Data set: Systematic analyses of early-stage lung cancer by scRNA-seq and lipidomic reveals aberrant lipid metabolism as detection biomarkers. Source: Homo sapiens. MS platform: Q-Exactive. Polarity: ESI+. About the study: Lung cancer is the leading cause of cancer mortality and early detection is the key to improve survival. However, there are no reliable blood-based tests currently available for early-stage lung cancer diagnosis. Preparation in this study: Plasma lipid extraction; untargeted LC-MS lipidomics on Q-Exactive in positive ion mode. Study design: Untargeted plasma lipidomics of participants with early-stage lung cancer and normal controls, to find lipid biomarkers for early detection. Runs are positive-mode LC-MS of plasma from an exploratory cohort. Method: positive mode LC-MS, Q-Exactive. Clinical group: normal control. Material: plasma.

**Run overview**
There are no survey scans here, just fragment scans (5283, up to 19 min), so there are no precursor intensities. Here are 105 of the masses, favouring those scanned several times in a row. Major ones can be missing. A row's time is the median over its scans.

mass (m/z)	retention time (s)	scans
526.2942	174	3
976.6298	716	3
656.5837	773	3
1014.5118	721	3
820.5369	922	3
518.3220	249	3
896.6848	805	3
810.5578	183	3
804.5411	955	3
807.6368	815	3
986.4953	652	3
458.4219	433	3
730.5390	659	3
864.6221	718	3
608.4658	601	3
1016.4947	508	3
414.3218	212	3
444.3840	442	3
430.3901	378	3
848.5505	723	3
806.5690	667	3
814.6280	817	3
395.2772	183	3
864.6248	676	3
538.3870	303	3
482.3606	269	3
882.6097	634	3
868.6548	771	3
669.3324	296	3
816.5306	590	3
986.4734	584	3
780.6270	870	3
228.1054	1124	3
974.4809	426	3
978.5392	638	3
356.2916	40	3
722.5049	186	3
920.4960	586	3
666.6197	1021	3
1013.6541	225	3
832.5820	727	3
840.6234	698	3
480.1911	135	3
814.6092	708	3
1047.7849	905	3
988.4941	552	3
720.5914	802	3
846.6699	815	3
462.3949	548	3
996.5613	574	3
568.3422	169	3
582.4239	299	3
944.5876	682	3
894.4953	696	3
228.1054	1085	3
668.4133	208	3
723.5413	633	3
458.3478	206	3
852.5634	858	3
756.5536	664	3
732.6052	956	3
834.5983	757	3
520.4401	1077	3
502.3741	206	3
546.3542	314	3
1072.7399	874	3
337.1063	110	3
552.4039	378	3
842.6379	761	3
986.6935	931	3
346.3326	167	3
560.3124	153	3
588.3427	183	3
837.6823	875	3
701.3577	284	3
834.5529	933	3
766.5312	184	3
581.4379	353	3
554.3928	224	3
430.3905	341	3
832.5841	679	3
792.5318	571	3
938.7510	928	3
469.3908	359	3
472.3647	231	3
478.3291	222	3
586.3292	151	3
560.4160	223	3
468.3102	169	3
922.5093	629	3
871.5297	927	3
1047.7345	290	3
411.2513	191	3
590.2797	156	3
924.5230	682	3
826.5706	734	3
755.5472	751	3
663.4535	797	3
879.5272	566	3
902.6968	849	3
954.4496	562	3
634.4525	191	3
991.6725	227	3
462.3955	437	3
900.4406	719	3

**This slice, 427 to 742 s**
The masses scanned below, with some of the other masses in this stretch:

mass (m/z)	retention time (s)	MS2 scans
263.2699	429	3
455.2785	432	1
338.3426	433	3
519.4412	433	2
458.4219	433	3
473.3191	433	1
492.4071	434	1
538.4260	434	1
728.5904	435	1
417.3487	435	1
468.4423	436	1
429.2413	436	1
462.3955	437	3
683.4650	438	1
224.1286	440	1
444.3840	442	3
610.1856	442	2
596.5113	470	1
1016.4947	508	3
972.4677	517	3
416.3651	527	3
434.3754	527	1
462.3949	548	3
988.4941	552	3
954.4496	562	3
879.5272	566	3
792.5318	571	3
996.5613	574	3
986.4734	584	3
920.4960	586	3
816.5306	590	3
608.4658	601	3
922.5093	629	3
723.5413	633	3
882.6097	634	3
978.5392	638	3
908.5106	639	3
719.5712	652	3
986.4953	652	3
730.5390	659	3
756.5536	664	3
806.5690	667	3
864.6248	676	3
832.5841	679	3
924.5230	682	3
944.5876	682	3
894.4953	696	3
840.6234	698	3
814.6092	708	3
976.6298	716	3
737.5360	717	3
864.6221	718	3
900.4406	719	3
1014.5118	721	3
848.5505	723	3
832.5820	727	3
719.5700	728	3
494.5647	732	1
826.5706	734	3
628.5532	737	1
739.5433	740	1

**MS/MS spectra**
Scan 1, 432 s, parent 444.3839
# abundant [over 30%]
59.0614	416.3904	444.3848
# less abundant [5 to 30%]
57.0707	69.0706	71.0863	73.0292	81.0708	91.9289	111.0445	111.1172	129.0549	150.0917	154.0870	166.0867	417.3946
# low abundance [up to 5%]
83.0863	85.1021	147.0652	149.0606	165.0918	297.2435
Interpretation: Best ion formula, uncertain: C29H50NO2+. This ion alone may not settle the call. Estimated probability 0.74.
Peak assignments: m/z 57.0707 C4H9+ | m/z 69.0706 C5H9+ | m/z 71.0863 C5H11+ | m/z 73.0292 C3H5O2+ | m/z 81.0708 C6H9+ | m/z 83.0863 C6H11+ | m/z 85.1021 C6H13+ | m/z 111.0445 C6H7O2+ | m/z 111.1172 C8H15+ | m/z 150.0917 C9H12NO+ | m/z 154.0870 C8H12NO2+ | m/z 165.0918 C10H13O2+ | m/z 166.0867 C9H12NO2+ | m/z 416.3904 C28H50NO+ | m/z 444.3848 C29H50NO2+ (precursor)

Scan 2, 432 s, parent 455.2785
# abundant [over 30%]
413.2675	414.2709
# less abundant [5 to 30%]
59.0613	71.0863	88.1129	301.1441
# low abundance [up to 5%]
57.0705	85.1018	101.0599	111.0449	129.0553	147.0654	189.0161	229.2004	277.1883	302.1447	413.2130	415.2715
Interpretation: Fragments with one fitting formula: 88.1129 C5H14N+, 71.0863 C5H11+, 59.0613 C2H7N2+. No confident formula. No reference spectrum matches.

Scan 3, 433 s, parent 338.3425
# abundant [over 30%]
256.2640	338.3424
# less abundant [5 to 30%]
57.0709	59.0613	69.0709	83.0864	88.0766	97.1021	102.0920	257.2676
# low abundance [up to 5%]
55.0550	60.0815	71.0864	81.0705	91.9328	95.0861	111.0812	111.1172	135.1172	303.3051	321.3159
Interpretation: [M+H]+ of C22H43NO; probably N-cyclohexylhexadecanamide, CCCCCCCCCCCCCCCC(=O)NC1CCCCC1 or a near isomer. Estimated probability 0.72. Likely class: Fatty Acyls.
Peak assignments: m/z 57.0709 C4H9+ | m/z 69.0709 C5H9+ | m/z 71.0864 C5H11+ | m/z 83.0864 C6H11+ | m/z 88.0766 C4H10NO+ | m/z 95.0861 C7H11+ | m/z 97.1021 C7H13+ | m/z 102.0920 C5H12NO+ | m/z 256.2640 C16H34NO+ | m/z 338.3424 C22H44NO+ (precursor)

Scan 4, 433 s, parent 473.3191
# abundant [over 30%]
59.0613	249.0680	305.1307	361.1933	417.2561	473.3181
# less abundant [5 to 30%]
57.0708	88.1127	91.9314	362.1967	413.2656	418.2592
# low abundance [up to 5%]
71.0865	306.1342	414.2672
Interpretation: Likely formula C29H45O3P ([M+H]+, ion C29H46O3P+). Estimated probability 0.76. Likely class: Benzene and substituted derivatives. This scan alone may not settle the call.
Peak assignments: m/z 57.0708 C4H9+ | m/z 249.0680 C13H14O3P+ | m/z 305.1307 C17H22O3P+ | m/z 361.1933 C21H30O3P+ | m/z 417.2561 C25H38O3P+ | m/z 473.3181 C29H46O3P+ (precursor)
Ranked candidates for C29H45O3P [M+H]+: bis(2,4-ditert-butylphenyl) methyl phosphite, COP(Oc1ccc(C(C)(C)C)cc1C(C)(C)C)Oc1ccc(C(C)(C)C)cc1C(C)(C)C: 0.17 | CC(C)(C)c1ccc(OP(C)(=O)Oc2ccc(C(C)(C)C)cc2C(C)(C)C)c(C(C)(C)C)c1: 0.15 | none of these: 0.68

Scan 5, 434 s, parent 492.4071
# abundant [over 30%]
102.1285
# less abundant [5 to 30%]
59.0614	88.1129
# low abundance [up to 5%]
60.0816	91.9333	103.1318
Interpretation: Best ion formula, uncertain: C30H54NO4+. Estimated probability 0.65.
Peak assignments: m/z 60.0816 C3H10N+ | m/z 88.1129 C5H14N+ | m/z 102.1285 C6H16N+

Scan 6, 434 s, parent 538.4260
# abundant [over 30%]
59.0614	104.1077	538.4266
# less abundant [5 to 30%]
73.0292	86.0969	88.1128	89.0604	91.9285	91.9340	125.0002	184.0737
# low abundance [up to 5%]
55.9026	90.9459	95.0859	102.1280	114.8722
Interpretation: A weak lead: LPC O-20:0, C28H60NO6P, [M+H]+. Estimated probability 0.61.
Peak assignments: m/z 73.0292 C3H5O2+ | m/z 86.0969 C5H12N+ | m/z 88.1128 C5H14N+ | m/z 95.0859 C7H11+ | m/z 104.1077 C5H14NO+ | m/z 125.0002 C2H6O4P+ | m/z 538.4266 C28H61NO6P+ (precursor)

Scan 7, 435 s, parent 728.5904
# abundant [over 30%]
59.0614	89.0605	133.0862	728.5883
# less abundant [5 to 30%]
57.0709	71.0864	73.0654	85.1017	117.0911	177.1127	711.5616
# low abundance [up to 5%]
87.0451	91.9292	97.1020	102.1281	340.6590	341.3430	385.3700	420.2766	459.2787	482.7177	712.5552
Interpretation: Tentatively CCCCCCCCCCCCCCCCCCOCCOCCOCCOCCOCCOCCOCCOCCOCCOCCO or a related isomer (C38H78O11, [M+NH4]+). Estimated probability 0.55. Likely class: Organooxygen compounds.
Peak assignments: m/z 57.0709 C4H9+ | m/z 71.0864 C5H11+ | m/z 73.0654 C4H9O+ | m/z 85.1017 C6H13+ | m/z 87.0451 C4H7O2+ | m/z 117.0911 C6H13O2+ | m/z 341.3430 C22H45O2+ | m/z 385.3700 C24H49O3+ | m/z 711.5616 C38H79O11+ | m/z 728.5883 C38H82NO11+ (precursor)

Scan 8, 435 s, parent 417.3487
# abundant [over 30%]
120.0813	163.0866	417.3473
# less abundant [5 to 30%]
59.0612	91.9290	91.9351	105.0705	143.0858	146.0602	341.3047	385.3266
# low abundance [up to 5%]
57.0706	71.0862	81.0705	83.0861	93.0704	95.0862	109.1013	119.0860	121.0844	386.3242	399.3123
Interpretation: Fragments with one fitting formula: 105.0705 C8H9+, 59.0612 C2H7N2+. Ranked ion formulas (unconfirmed): C26H45N2O2+ 0.35. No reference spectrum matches. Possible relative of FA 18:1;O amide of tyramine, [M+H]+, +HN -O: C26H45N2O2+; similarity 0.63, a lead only.

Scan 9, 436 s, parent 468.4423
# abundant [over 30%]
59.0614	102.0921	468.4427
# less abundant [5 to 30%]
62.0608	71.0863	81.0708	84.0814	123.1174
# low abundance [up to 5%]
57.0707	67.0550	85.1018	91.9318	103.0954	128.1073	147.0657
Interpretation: Fragments with one fitting formula: 123.1174 C9H15+, 84.0814 C5H10N+, 81.0708 C6H9+, 71.0863 C5H11+, 62.0608 C2H8NO+, 59.0614 C2H7N2+. No confident formula. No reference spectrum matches.

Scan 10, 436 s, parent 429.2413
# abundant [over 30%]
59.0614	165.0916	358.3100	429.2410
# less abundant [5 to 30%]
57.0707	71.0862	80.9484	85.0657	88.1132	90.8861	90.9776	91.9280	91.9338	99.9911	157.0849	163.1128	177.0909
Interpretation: Best ion formula, uncertain: C24H38KO4+. This scan alone may not settle the call.

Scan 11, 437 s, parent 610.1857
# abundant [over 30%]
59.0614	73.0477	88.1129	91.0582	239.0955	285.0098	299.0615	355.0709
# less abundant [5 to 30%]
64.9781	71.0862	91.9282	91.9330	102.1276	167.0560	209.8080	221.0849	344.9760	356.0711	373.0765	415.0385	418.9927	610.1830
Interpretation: Likely siloxane background ion. Estimated probability 0.95.

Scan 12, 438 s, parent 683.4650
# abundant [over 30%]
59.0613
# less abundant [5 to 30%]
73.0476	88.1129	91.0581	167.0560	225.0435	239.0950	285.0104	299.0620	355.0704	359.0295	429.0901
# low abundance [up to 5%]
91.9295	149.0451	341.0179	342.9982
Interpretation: Likely siloxane background ion. Estimated probability 0.95.

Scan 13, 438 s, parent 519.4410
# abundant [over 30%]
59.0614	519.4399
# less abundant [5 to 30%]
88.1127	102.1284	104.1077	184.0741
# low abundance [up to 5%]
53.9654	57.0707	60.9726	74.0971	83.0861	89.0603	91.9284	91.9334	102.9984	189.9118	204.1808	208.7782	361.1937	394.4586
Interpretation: Best ion formula, uncertain: C31H60NaO4+. This ion alone may not settle the call. Some main peaks are unassigned, so the spectrum may be mixed.

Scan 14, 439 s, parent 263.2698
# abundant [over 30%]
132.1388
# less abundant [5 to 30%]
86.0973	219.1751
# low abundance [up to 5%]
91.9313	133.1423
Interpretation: Best ion formula, uncertain: C14H35N2O2+. Estimated probability 0.78.
Peak assignments: m/z 86.0973 C5H12N+ | m/z 132.1388 C7H18NO+

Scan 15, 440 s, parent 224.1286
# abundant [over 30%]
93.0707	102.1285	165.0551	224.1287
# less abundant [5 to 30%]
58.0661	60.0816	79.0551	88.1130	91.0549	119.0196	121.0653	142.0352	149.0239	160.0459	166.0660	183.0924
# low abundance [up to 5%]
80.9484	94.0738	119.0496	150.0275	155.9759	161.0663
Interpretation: The ion is C12H18NO3+. Estimated probability 1.00.
Peak assignments: m/z 58.0661 C3H8N+ | m/z 60.0816 C3H10N+ | m/z 79.0551 C6H7+ | m/z 88.1130 C5H14N+ | m/z 91.0549 C7H7+ | m/z 93.0707 C7H9+ | m/z 119.0496 C8H7O+ | m/z 121.0653 C8H9O+ | m/z 165.0551 C9H9O3+ | m/z 224.1287 C12H18NO3+ (precursor)

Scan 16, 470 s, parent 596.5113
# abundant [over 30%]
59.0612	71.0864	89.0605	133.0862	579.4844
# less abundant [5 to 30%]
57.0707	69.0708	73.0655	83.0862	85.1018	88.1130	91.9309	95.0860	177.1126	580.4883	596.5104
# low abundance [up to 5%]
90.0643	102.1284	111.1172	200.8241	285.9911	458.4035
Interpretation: The ion is C32H70NO8+. Estimated probability 0.99.
Peak assignments: m/z 57.0707 C4H9+ | m/z 69.0708 C5H9+ | m/z 71.0864 C5H11+ | m/z 73.0655 C4H9O+ | m/z 83.0862 C6H11+ | m/z 85.1018 C6H13+ | m/z 95.0860 C7H11+ | m/z 579.4844 C32H67O8+ | m/z 596.5104 C32H70NO8+ (precursor)

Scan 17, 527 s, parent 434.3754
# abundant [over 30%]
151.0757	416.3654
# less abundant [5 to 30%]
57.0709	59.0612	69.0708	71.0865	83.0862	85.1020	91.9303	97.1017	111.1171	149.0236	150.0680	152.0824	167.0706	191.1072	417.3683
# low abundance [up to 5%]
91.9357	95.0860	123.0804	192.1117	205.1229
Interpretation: Ion C26H48N3O2+; neutral C26H47N3O2, RDBE 5; structure open.
Peak assignments: m/z 57.0709 C4H9+ | m/z 59.0612 C2H7N2+ | m/z 69.0708 C5H9+ | m/z 71.0865 C5H11+ | m/z 83.0862 C6H11+ | m/z 85.1020 C6H13+ | m/z 97.1017 C7H13+ | m/z 111.1171 C8H15+ | m/z 150.0680 C7H8N3O+ | m/z 151.0757 C9H11O2+ | m/z 152.0824 C7H10N3O+ | m/z 191.1072 C12H15O2+ | m/z 416.3654 C26H46N3O+

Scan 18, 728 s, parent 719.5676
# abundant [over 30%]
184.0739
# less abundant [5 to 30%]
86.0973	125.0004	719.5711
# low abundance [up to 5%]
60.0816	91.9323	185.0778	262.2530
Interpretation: Likely formula C39H79N2O7P ([M+H]+, ion C39H80N2O7P+). Estimated probability 0.91.
Peak assignments: m/z 86.0973 C5H12N+ | m/z 719.5711 C39H80N2O7P+ (precursor)

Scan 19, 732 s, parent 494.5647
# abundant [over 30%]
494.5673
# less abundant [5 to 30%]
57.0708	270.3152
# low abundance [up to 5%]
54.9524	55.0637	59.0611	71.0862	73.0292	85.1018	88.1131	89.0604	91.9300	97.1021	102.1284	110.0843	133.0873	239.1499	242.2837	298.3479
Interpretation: Best ion formula, uncertain: C34H72N+. Estimated probability 0.82.
Peak assignments: m/z 57.0708 C4H9+ | m/z 71.0862 C5H11+ | m/z 85.1018 C6H13+ | m/z 88.1131 C5H14N+ | m/z 97.1021 C7H13+ | m/z 102.1284 C6H16N+ | m/z 242.2837 C16H36N+ | m/z 270.3152 C18H40N+ | m/z 298.3479 C20H44N+ | m/z 494.5673 C34H72N+ (precursor)

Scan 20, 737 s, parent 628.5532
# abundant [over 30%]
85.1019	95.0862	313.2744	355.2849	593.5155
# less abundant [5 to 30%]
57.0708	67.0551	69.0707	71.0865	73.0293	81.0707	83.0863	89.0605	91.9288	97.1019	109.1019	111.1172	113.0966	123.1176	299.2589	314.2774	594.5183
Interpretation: The ion is C37H74NO6+. Estimated probability 1.00.
Peak assignments: m/z 57.0708 C4H9+ | m/z 67.0551 C5H7+ | m/z 69.0707 C5H9+ | m/z 71.0865 C5H11+ | m/z 73.0293 C3H5O2+ | m/z 81.0707 C6H9+ | m/z 83.0863 C6H11+ | m/z 85.1019 C6H13+ | m/z 95.0862 C7H11+ | m/z 97.1019 C7H13+ | m/z 109.1019 C8H13+ | m/z 111.1172 C8H15+ | m/z 113.0966 C7H13O+ | m/z 123.1176 C9H15+ | m/z 299.2589 C18H35O3+ | m/z 313.2744 C19H37O3+ | m/z 355.2849 C21H39O4+ | m/z 593.5155 C37H69O5+

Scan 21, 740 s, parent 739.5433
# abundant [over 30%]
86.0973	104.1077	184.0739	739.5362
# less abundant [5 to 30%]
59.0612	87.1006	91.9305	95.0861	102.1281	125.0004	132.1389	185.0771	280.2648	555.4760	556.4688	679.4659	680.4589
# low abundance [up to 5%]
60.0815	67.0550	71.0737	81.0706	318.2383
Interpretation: Fragments with one fitting formula: 132.1389 C7H18NO+, 104.1077 C5H14NO+, 102.1281 C6H16N+, 95.0861 C7H11+, 86.0973 C5H12N+, 59.0612 C2H7N2+. No confident formula. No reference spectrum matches.

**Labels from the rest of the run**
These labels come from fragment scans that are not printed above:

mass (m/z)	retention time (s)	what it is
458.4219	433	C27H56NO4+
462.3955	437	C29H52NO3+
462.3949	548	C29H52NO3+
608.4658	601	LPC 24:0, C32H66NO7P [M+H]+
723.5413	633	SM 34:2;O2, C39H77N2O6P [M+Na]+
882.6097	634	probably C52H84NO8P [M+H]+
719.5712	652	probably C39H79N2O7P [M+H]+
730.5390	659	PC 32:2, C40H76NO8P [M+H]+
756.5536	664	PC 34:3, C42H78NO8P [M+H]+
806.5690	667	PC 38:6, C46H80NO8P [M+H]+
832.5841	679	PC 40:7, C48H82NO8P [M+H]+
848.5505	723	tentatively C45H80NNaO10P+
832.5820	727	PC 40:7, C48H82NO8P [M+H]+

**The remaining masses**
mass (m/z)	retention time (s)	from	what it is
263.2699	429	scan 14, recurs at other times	tentatively C14H35N2O2+ (perhaps background, or a peak's tail)
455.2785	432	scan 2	unlabelled
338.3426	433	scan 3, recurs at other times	likely N-cyclohexylhexadecanamide or an isomer, C22H43NO [M+H]+, usually a lab contaminant (perhaps background, or a peak's tail)
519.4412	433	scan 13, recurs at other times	tentatively C31H60NaO4+ (the spectrum may be mixed) (perhaps background, or a peak's tail)
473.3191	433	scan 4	probably C29H45O3P [M+H]+
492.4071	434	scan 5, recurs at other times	tentatively C30H54NO4+ (perhaps background, or a peak's tail)
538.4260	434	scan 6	tentatively LPC O-20:0, C28H60NO6P [M+H]+
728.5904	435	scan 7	tentatively CCCCCCCCCCCCCCCCCCOCCOCCOCCOCCOCCOCCOCCOCCOCCOCCO or an isomer, C38H78O11 [M+NH4]+, usually a lab contaminant
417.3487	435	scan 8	unlabelled
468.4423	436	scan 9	unlabelled
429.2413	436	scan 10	tentatively C24H38KO4+
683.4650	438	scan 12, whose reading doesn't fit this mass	unlabelled
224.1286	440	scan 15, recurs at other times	C12H18NO3+ (perhaps background, or a peak's tail)
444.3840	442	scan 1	tentatively C29H50NO2+
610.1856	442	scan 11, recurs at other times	probably a siloxane background ion (perhaps background, or a peak's tail)
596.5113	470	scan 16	C32H70NO8+
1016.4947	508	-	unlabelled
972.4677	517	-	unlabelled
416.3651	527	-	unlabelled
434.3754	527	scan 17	C26H48N3O2+
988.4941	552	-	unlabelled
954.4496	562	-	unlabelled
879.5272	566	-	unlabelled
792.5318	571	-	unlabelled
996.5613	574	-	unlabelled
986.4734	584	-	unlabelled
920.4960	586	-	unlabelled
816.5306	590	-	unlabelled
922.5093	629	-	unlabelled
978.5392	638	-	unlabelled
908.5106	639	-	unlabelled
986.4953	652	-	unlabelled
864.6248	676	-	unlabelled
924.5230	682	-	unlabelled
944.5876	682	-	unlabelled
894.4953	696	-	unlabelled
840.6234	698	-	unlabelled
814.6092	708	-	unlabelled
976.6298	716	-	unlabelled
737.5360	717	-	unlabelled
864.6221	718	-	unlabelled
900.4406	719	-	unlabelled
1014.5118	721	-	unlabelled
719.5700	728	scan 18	probably C39H79N2O7P [M+H]+
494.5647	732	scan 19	tentatively C34H72N+
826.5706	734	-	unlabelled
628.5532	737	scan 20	C37H74NO6+
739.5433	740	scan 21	unlabelled